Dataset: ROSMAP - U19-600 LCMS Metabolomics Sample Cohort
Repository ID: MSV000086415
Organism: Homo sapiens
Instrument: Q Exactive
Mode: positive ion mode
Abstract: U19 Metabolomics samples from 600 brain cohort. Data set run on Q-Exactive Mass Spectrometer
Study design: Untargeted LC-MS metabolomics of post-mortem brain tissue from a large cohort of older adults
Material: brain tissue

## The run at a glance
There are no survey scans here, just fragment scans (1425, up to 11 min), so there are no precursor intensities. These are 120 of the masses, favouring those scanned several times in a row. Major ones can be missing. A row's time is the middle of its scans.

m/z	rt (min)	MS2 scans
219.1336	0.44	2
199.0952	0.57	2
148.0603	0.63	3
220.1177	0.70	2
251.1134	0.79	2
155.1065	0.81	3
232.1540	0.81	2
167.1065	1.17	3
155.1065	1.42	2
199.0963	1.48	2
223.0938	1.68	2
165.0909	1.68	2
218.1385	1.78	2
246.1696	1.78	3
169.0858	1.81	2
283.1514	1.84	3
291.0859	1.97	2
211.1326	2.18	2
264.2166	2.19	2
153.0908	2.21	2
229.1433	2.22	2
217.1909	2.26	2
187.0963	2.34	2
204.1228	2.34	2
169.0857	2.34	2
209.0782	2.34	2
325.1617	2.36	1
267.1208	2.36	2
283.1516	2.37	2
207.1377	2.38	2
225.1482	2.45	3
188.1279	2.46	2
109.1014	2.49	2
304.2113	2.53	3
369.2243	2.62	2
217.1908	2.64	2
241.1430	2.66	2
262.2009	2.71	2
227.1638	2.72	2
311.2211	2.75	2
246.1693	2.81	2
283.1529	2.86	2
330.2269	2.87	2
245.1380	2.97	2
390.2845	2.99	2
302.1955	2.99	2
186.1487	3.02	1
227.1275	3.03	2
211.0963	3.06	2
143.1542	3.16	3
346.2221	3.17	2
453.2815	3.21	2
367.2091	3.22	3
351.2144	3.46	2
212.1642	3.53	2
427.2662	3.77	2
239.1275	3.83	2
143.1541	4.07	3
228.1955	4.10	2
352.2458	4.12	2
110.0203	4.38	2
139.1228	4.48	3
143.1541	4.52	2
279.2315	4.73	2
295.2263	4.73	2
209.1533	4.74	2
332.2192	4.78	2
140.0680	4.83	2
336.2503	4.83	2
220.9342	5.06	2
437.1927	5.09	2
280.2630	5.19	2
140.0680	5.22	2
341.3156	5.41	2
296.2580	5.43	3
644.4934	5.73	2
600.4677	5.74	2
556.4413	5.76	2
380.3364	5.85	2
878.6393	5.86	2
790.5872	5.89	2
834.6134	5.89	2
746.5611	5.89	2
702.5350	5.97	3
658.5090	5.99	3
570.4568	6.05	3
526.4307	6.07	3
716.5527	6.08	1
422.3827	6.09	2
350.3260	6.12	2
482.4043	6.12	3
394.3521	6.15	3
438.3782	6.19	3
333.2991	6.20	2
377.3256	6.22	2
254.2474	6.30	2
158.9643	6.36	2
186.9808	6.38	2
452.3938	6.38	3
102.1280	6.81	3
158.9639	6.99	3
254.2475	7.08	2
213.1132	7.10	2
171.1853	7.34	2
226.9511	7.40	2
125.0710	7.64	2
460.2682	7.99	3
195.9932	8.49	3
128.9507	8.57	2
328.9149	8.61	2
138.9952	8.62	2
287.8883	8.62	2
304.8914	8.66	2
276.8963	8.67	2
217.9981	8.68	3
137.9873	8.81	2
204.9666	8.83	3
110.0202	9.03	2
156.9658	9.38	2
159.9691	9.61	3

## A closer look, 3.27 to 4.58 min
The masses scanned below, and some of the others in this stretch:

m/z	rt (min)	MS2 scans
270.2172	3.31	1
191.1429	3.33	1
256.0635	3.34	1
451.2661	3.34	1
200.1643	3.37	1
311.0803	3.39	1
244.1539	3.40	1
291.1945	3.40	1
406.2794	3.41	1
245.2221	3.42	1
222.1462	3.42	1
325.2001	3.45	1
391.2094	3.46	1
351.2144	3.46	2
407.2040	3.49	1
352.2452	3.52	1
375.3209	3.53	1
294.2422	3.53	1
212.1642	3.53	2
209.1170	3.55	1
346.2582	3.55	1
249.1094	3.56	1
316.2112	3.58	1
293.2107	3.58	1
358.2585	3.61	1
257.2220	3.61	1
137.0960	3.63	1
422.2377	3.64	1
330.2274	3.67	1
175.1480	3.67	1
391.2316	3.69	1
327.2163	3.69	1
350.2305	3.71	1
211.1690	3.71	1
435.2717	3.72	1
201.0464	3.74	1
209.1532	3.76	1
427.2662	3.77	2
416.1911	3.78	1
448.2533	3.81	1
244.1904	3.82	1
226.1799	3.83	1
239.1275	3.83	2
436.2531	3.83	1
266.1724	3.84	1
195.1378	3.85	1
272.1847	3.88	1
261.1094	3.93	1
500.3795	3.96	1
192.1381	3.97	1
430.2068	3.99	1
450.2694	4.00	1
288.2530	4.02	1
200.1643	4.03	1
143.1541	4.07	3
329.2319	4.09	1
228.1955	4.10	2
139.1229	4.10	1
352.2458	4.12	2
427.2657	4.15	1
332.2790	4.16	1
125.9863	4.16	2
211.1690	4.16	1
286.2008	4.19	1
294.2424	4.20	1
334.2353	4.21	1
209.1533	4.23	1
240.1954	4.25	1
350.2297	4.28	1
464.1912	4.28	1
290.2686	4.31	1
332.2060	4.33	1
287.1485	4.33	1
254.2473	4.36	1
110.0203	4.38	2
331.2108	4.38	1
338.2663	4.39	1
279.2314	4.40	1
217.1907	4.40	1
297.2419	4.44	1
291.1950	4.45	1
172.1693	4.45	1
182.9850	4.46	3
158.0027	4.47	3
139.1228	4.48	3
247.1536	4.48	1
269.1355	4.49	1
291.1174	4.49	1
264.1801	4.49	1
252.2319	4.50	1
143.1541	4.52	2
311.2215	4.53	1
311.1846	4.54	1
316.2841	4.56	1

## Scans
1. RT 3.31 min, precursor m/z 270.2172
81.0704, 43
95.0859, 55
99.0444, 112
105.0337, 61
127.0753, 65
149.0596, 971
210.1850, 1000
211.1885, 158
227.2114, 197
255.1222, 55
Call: Likely formula C14H27N3O2 ([M+H]+, ion C14H28N3O2+). A better scan would help confirm this. Estimated probability 0.84.
Annotated peaks:
81.0704 C6H9+
95.0859 C7H11+
99.0444 C5H7O2+
105.0337 C7H5O+
127.0753 C7H11O2+
210.1850 C13H24NO+ (loss of CH4N2O)
227.2114 C13H27N2O+ (loss of HNCO)

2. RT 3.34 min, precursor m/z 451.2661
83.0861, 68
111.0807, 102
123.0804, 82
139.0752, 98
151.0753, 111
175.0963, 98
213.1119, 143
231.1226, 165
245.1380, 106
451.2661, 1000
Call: Ranked ion formulas (unconfirmed): C23H40NaO7+ 0.37. By mass alone: 123.0804 C8H11O+, 111.0807 C7H11O+.

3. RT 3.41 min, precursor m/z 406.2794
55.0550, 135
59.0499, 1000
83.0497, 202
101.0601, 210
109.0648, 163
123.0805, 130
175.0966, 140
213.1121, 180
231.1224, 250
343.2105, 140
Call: Likely formula C20H36O7 ([M+NH4]+, ion C20H40NO7+). Estimated probability 0.77.
Annotated peaks:
55.0550 C4H7+
59.0499 C3H7O+
83.0497 C5H7O+
101.0601 C5H9O2+
109.0648 C7H9O+
123.0805 C8H11O+
175.0966 C8H15O4+
213.1121 C11H17O4+
231.1224 C11H19O5+

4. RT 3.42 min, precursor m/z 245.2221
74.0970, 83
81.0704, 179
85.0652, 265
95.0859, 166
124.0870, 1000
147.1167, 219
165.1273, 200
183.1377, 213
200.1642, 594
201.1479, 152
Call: Neutral losses: C2H7N to 200.1642. By mass alone: 85.0652 C5H9O+.

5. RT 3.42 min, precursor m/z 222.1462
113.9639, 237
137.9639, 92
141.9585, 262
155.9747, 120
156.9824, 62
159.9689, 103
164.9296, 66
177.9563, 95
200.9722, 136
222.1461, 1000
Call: Composition C11H21NNaO2+; not identified further. This ion alone may not settle the call.

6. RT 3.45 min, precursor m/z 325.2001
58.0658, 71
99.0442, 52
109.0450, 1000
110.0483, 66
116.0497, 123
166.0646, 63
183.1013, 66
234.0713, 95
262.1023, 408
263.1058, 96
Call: Best ion formula, uncertain: C18H29O5+. A better scan would help confirm this. Some main peaks are unassigned, so the spectrum may be mixed.

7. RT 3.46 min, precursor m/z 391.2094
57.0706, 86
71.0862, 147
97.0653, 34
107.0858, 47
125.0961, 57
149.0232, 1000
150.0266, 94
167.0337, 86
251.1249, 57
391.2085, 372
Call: Best ion formula, uncertain: C20H32NaO6+. Estimated probability 0.67.
Annotated peaks:
57.0706 C4H9+
71.0862 C5H11+
107.0858 C8H11+
125.0961 C8H13O+
149.0232 C8H5O3+
167.0337 C8H7O4+
251.1249 C12H20NaO4+
391.2085 C20H32NaO6+ (precursor)

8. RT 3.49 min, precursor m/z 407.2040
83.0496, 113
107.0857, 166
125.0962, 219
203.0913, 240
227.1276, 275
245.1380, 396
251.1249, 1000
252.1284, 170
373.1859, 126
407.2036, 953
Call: Likely formula C20H32O7 ([M+Na]+, ion C20H32NaO7+). Estimated probability 0.75.
Annotated peaks:
83.0496 C5H7O+
107.0857 C8H11+
125.0962 C8H13O+
203.0913 C9H15O5+
227.1276 C12H19O4+
245.1380 C12H21O5+
251.1249 C12H20NaO4+
407.2036 C20H32NaO7+ (precursor)

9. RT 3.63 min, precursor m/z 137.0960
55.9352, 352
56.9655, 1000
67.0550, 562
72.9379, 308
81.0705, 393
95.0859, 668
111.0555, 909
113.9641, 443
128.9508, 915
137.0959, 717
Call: Likely formula C9H12O ([M+H]+, ion C9H13O+).

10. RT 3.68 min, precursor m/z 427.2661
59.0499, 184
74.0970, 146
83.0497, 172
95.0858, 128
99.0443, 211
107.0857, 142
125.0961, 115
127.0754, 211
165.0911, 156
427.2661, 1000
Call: A weak lead: MG 18:1;O3, C21H40O7, [M+Na]+. This ion alone may not settle the call. Estimated probability 0.61.
Annotated peaks:
59.0499 C3H7O+
83.0497 C5H7O+
95.0858 C7H11+
99.0443 C5H7O2+
107.0857 C8H11+
125.0961 C8H13O+
127.0754 C7H11O2+
165.0911 C10H13O2+
427.2661 C21H40NaO7+ (precursor)

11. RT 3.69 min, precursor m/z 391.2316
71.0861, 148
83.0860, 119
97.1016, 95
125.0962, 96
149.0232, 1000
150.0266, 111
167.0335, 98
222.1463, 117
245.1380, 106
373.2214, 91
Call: Best ion formula, uncertain: C19H35O8+.
Annotated peaks:
71.0861 C5H11+
83.0860 C6H11+
97.1016 C7H13+
125.0962 C8H13O+
149.0232 C8H5O3+
167.0335 C8H7O4+
245.1380 C12H21O5+
373.2214 C19H33O7+ (loss of H2O)

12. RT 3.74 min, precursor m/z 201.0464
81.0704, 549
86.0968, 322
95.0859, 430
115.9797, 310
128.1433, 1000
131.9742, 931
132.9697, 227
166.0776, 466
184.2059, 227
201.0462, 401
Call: No annotation.

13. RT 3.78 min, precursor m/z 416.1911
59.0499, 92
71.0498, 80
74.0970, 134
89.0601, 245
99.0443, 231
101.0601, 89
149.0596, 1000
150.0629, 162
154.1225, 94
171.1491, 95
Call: Likely formula C19H26O9 ([M+NH4]+, ion C19H30NO9+). Estimated probability 0.89. Likely class: Benzene and substituted derivatives.
Structure candidates for C19H26O9 [M+NH4]+, most likely first:
11% O=C(CCC(=O)OCCOCCOC(=O)c1ccccc1)OCCOCCO (in silico)
89% none of these
Annotated peaks:
59.0499 C3H7O+
71.0498 C4H7O+
89.0601 C4H9O2+
99.0443 C5H7O2+
101.0601 C5H9O2+
149.0596 C9H9O2+
154.1225 C9H16NO+

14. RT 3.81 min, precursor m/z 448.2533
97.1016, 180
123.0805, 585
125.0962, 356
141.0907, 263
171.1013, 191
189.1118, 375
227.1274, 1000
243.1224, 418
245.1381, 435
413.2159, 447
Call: Best ion formula, uncertain: C21H38NO9+.
Annotated peaks:
97.1016 C7H13+
123.0805 C8H11O+
125.0962 C8H13O+
141.0907 C8H13O2+
171.1013 C9H15O3+
189.1118 C9H17O4+
227.1274 C12H19O4+
243.1224 C12H19O5+
245.1381 C12H21O5+

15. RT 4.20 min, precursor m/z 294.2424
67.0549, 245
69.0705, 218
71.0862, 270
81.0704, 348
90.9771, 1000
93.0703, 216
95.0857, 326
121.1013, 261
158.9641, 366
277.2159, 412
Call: Best ion formula, uncertain: C18H32NO2+. Estimated probability 0.59.
Annotated peaks:
67.0549 C5H7+
69.0705 C5H9+
71.0862 C5H11+
81.0704 C6H9+
93.0703 C7H9+
95.0857 C7H11+
121.1013 C9H13+
277.2159 C18H29O2+ (loss of NH3)

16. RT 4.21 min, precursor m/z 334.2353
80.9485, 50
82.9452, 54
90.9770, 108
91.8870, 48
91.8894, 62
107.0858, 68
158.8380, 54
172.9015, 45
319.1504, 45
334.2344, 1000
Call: Best ion formula, uncertain: C18H33NNaO3+. A better scan would help confirm this.

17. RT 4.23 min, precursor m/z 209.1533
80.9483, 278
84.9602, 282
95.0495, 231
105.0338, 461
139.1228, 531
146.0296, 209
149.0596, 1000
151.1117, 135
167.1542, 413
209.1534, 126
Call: Best ion formula, uncertain: C13H21O2+. Some main peaks are unassigned, so the spectrum may be mixed.

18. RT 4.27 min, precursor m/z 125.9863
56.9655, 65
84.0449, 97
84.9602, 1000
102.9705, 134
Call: Probably not a sample metabolite as such: calcium adduct ion, CaC3H4NO2+. Estimated probability 0.65.

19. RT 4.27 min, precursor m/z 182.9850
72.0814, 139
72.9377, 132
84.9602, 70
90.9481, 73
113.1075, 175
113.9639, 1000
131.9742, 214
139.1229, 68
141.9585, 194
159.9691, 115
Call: Reads as inorganic or metal-containing ion. Estimated probability 0.80.

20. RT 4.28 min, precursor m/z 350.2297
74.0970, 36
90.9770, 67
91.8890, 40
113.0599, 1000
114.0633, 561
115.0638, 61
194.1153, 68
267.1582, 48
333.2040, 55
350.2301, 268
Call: Best ion formula, uncertain: C18H33NNaO4+. A better scan would help confirm this. Estimated probability 0.83.
Annotated peaks:
113.0599 C6H9O2+
194.1153 C9H17NNaO2+
333.2040 C18H30NaO4+ (loss of NH3)
350.2301 C18H33NNaO4+ (precursor)

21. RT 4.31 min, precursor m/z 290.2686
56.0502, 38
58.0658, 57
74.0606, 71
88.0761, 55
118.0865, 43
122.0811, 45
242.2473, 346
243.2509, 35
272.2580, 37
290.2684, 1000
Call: Likely formula C16H35NO3 ([M+H]+, ion C16H36NO3+). Estimated probability 0.87. Likely class: Organonitrogen compounds.
Structure candidates for C16H35NO3 [M+H]+, most likely first:
49% N,N-bis(2-hydroxyethyl)dodecan-1-amine oxide, CCCCCCCCCCCC[N+]([O-])(CCO)CCO
51% none of these
Annotated peaks:
56.0502 C3H6N+
58.0658 C3H8N+
74.0606 C3H8NO+
88.0761 C4H10NO+
118.0865 C5H12NO2+
122.0811 C4H12NO3+
242.2473 C15H32NO+ (loss of CH4O2)
272.2580 C16H34NO2+ (loss of H2O)
290.2684 C16H36NO3+ (precursor)

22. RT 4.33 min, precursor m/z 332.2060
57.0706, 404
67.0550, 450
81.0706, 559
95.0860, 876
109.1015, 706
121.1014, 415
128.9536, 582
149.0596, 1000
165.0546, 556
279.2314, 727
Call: By mass alone: 121.1014 C9H13+, 109.1015 C8H13+, 95.0860 C7H11+.

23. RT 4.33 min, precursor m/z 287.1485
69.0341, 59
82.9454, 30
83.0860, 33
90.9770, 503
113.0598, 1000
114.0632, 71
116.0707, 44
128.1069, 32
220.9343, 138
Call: Likely C=C(C)C(=O)OCCOCCOCCOC(=O)C(=C)C (C14H22O6, [M+H]+). Estimated probability 0.71.
Structure candidates for C14H22O6 [M+H]+, most likely first:
71% C=C(C)C(=O)OCCOCCOCCOC(=O)C(=C)C
29% none of these
Annotated peaks:
69.0341 C4H5O+
113.0598 C6H9O2+

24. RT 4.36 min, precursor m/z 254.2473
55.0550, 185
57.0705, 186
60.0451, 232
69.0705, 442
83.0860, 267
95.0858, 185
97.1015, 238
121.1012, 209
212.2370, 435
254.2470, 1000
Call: Likely formula C16H31NO ([M+H]+, ion C16H32NO+). Estimated probability 0.86.
Structure candidates for C16H31NO [M+H]+, most likely first:
22% N-[(E)-tetradec-2-enyl]acetamide, CCCCCCCCCCCC=CCNC(C)=O
78% none of these
Annotated peaks:
55.0550 C4H7+
57.0705 C4H9+
60.0451 C2H6NO+
69.0705 C5H9+
83.0860 C6H11+
95.0858 C7H11+
97.1015 C7H13+
121.1012 C9H13+
212.2370 C14H30N+ (loss of C2H2O)
254.2470 C16H32NO+ (precursor)

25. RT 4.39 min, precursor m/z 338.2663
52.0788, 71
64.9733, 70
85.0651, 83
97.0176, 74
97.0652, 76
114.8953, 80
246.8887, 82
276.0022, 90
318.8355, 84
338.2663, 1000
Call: Composition C18H37NNaO3+; not identified further. This ion alone may not settle the call.

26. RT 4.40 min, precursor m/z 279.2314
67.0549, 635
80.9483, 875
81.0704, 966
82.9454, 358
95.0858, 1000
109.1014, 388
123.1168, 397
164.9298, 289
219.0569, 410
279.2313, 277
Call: A weak lead: FA 18:2;O, C18H32O3, [M+H-H2O]+. Estimated probability 0.54.
Annotated peaks:
67.0549 C5H7+
81.0704 C6H9+
95.0858 C7H11+
109.1014 C8H13+
123.1168 C9H15+
279.2313 C18H31O2+ (precursor)

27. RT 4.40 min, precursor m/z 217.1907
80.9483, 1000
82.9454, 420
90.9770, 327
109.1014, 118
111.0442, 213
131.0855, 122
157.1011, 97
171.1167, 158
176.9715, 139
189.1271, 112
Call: Best ion formula, uncertain: C11H25N2O2+. This ion alone may not settle the call. Some main peaks are unassigned, so the spectrum may be mixed.

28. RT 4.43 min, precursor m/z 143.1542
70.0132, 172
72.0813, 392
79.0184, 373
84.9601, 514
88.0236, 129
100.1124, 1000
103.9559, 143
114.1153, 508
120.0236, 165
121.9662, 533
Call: Likely formula C8H18N2 ([M+H]+, ion C8H19N2+). Some main peaks are unassigned, so the spectrum may be mixed.

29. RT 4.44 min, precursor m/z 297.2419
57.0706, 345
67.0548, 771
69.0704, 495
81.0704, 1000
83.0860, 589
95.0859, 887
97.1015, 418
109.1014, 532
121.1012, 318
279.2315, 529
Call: Appears at about the same time as scan 26, and together they fit one molecule, C18H32O3, as [M+H-H2O]+ there and [M+H]+ here. Without that clue: A weak lead: FA 18:1;O2, C18H34O4, [M+H-H2O]+. Estimated probability 0.54.
Annotated peaks:
57.0706 C4H9+
67.0548 C5H7+
69.0704 C5H9+
81.0704 C6H9+
83.0860 C6H11+
95.0859 C7H11+
97.1015 C7H13+
109.1014 C8H13+
121.1012 C9H13+
279.2315 C18H31O2+ (loss of H2O)

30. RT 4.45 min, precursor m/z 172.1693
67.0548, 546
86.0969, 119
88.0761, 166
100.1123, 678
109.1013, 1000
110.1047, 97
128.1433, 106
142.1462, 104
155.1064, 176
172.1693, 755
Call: Likely formula C10H21NO ([M+H]+, ion C10H22NO+). Estimated probability 0.81.
Annotated peaks:
67.0548 C5H7+
86.0969 C5H12N+ (loss of C5H10O)
88.0761 C4H10NO+ (loss of C6H12)
100.1123 C6H14N+ (loss of C4H8O)
109.1013 C8H13+
128.1433 C8H18N+ (loss of C2H4O)
172.1693 C10H22NO+ (precursor)

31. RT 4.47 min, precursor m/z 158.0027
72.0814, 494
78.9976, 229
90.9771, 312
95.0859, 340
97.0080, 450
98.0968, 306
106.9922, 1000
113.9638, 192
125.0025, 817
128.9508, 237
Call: No annotation.

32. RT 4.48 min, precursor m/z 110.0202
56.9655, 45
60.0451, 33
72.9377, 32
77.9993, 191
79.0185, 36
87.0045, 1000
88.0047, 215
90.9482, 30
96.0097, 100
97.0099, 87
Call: Reads as inorganic or metal-containing ion. A better scan would help confirm this. Estimated probability 0.89.

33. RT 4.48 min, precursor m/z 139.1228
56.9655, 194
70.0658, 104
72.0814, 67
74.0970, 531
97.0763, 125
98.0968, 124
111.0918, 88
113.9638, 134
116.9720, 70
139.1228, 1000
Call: Best ion formula, uncertain: C8H15N2+. This spectrum alone may not be enough to confirm it. Estimated probability 0.73.
Annotated peaks:
70.0658 C4H8N+ (loss of C4H7N)
72.0814 C4H10N+ (loss of C4H5N)
74.0970 C4H12N+ (loss of C4H3N)
97.0763 C5H9N2+ (loss of C3H6)
98.0968 C6H12N+ (loss of C2H3N)
111.0918 C6H11N2+ (loss of C2H4)
139.1228 C8H15N2+ (precursor)

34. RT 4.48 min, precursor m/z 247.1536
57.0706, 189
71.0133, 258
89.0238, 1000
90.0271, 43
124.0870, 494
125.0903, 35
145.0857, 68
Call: [M+H]+ of C12H22O5; best candidate, uncertain: dibutyl (s)-malate, CCCCOC(=O)CC(O)C(=O)OCCCC. Estimated probability 0.67. Likely class: Hydroxy acids and derivatives.
Structure candidates for C12H22O5 [M+H]+, most likely first:
67% dibutyl (s)-malate, CCCCOC(=O)CC(O)C(=O)OCCCC
33% none of these
Annotated peaks:
57.0706 C4H9+
71.0133 C3H3O2+
89.0238 C3H5O3+
145.0857 C7H13O3+

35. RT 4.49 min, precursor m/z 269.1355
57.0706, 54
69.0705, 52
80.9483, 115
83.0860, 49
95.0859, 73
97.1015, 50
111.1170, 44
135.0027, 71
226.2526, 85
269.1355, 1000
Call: Elutes with scan 34, and the two masses fit one molecule, C12H22O5, as [M+H]+ there and [M+Na]+ here. So this ion is probably C12H22NaO5+.
Annotated peaks:
57.0706 C4H9+
69.0705 C5H9+
83.0860 C6H11+
95.0859 C7H11+
97.1015 C7H13+
111.1170 C8H15+
269.1355 C12H22NaO5+ (precursor)

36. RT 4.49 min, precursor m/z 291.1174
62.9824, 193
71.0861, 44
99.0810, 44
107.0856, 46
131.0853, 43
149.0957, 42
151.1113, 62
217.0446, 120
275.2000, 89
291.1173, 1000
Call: Appears at about the same time as scan 34, and together they fit one molecule, C12H22O5, as [M+H]+ there and [M+2Na-H]+ here. Without that clue: By mass alone: 131.0853 C10H11+, 107.0856 C8H11+, 99.0810 C6H11O+, 71.0861 C5H11+.

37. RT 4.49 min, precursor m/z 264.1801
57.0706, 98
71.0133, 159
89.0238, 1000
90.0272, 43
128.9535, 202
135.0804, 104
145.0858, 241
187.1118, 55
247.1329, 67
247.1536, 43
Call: Appears at about the same time as scan 34, and the two masses fit one molecule, C12H22O5, as [M+H]+ there and [M+NH4]+ here. Likely dibutyl (s)-malate, CCCCOC(=O)CC(O)C(=O)OCCCC (C12H22O5, [M+NH4]+). Estimated probability 0.72.
Structure candidates for C12H22O5 [M+NH4]+, most likely first:
72% dibutyl (s)-malate, CCCCOC(=O)CC(O)C(=O)OCCCC
28% none of these
Annotated peaks:
57.0706 C4H9+
71.0133 C3H3O2+
89.0238 C3H5O3+
135.0804 C9H11O+
145.0858 C7H13O3+
247.1536 C12H23O5+ (loss of NH3)

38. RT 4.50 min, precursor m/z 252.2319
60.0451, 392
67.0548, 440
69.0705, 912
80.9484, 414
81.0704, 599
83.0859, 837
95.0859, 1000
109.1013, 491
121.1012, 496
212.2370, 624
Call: Likely formula C16H29NO ([M+H]+, ion C16H30NO+). Estimated probability 0.77.
Annotated peaks:
60.0451 C2H6NO+
67.0548 C5H7+
69.0705 C5H9+
81.0704 C6H9+
83.0859 C6H11+
95.0859 C7H11+
109.1013 C8H13+
121.1012 C9H13+

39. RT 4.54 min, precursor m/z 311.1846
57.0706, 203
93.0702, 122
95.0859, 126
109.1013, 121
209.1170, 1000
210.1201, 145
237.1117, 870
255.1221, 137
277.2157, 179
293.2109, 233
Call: Likely formula C17H26O5 ([M+H]+, ion C17H27O5+). Estimated probability 0.87.
Annotated peaks:
57.0706 C4H9+
93.0702 C7H9+
95.0859 C7H11+
109.1013 C8H13+
209.1170 C12H17O3+
237.1117 C13H17O4+ (loss of C4H10O)
255.1221 C13H19O5+ (loss of C4H8)

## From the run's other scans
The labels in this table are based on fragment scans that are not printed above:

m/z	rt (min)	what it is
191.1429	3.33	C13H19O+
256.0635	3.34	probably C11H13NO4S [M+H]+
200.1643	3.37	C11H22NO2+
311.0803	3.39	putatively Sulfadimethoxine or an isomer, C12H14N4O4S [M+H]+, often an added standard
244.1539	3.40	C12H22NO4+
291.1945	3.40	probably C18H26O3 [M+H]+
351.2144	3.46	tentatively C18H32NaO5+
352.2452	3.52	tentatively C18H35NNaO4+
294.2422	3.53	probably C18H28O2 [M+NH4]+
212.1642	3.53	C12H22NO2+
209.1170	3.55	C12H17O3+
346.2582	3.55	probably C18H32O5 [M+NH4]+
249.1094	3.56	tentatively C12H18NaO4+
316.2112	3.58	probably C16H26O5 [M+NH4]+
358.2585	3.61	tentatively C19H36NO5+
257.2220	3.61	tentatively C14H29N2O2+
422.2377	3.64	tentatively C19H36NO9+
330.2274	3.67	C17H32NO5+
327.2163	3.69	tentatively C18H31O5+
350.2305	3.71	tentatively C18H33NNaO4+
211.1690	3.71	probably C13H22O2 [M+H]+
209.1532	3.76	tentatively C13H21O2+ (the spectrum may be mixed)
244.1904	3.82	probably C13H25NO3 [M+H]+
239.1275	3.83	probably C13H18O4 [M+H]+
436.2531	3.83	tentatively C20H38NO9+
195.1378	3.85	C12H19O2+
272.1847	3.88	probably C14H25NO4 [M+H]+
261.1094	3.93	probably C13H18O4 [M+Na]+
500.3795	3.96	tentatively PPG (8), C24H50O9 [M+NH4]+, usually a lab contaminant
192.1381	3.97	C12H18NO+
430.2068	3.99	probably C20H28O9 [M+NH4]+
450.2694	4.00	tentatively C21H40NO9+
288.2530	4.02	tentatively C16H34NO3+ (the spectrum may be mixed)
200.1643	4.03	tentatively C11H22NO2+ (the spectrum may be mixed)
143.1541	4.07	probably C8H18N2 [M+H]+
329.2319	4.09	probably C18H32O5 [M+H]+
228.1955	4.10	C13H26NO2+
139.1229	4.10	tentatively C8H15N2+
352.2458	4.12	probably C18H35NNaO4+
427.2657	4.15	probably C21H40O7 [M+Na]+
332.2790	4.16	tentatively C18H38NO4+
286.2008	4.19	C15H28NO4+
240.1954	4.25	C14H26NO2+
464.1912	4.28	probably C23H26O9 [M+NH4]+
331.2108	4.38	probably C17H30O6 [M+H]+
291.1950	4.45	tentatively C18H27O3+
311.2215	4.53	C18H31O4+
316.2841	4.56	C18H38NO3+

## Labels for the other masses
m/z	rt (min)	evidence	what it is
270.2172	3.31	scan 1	probably C14H27N3O2 [M+H]+
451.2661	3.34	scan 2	unlabelled
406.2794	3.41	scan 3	probably C20H36O7 [M+NH4]+
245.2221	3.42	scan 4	unlabelled
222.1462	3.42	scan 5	probably C11H21NNaO2+
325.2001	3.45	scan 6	tentatively C18H29O5+ (the spectrum may be mixed)
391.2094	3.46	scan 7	tentatively C20H32NaO6+
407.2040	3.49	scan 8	probably C20H32O7 [M+Na]+
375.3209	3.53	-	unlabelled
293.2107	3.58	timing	probably [M+H-2H2O]+ of the molecule that gives 346.2582 (C18H32O5)
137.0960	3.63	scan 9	probably C9H12O [M+H]+
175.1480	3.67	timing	probably [M+H-2H2O]+ of the molecule that gives 211.1690 (C13H22O2)
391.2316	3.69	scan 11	tentatively C19H35O8+
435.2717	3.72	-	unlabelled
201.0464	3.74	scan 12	unlabelled
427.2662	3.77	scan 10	tentatively MG 18:1;O3, C21H40O7 [M+Na]+
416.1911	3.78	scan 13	probably C19H26O9 [M+NH4]+
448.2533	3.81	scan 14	tentatively C21H38NO9+
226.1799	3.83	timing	probably [M+H-H2O]+ of the molecule that gives 244.1904 (C13H25NO3)
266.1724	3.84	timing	probably [M+Na]+ of the molecule that gives 244.1904 (C13H25NO3)
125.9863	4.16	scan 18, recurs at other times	probably a calcium adduct ion (perhaps background, or a peak's tail)
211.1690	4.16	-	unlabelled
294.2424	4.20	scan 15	tentatively C18H32NO2+
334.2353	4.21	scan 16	tentatively C18H33NNaO3+
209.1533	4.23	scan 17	tentatively C13H21O2+ (the spectrum may be mixed)
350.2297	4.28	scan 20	tentatively C18H33NNaO4+
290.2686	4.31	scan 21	probably C16H35NO3 [M+H]+
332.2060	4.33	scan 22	unlabelled
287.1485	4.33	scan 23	likely C=C(C)C(=O)OCCOCCOCCOC(=O)C(=C)C, C14H22O6 [M+H]+, usually a lab contaminant
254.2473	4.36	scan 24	probably C16H31NO [M+H]+
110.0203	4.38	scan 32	probably an inorganic or metal-containing ion
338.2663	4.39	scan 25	probably C18H37NNaO3+
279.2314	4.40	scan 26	tentatively FA 18:2;O, C18H32O3 [M+H-H2O]+
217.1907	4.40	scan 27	tentatively C11H25N2O2+ (the spectrum may be mixed)
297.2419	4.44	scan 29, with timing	tentatively FA 18:1;O2, C18H34O4 [M+H-H2O]+, though it may just be [M+H]+ of the molecule that gives 279.2314 (tentatively FA 18:2;O)
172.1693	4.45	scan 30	probably C10H21NO [M+H]+
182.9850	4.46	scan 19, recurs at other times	probably an inorganic or metal-containing ion (perhaps background, or a peak's tail)
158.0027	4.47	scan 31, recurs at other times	unlabelled (perhaps background, or a peak's tail)
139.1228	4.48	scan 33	tentatively C8H15N2+
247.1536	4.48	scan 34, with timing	probably [M+H]+ of the molecule that gives 264.1801 (likely dibutyl (s)-malate), usually a lab contaminant
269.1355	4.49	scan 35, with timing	probably [M+Na]+ of the molecule that gives 264.1801 (likely dibutyl (s)-malate), usually a lab contaminant
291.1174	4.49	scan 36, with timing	probably [M+2Na-H]+ of the molecule that gives 264.1801 (likely dibutyl (s)-malate), usually a lab contaminant
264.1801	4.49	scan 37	likely dibutyl (s)-malate, C12H22O5 [M+NH4]+, usually a lab contaminant
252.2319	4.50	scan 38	probably C16H29NO [M+H]+
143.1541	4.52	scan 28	probably C8H18N2 [M+H]+ (the spectrum may be mixed)
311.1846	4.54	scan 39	probably C17H26O5 [M+H]+

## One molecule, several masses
- At 3.55 min, 2 masses probably come from one molecule, C18H32O5: 346.2582 [M+NH4]+ and 293.2107 [M+H-2H2O]+.
- At 3.71 min, 2 masses probably come from one molecule, C13H22O2: 211.1690 [M+H]+ and 175.1480 [M+H-2H2O]+.
- At 3.82 min, 3 masses probably come from one molecule, C13H25NO3: 244.1904 [M+H]+, 266.1724 [M+Na]+ and 226.1799 [M+H-H2O]+.
- At 4.49 min, 4 masses probably come from one molecule, likely dibutyl (s)-malate (C12H22O5), usually a lab contaminant: 264.1801 [M+NH4]+, 247.1536 [M+H]+, 269.1355 [M+Na]+ and 291.1174 [M+2Na-H]+.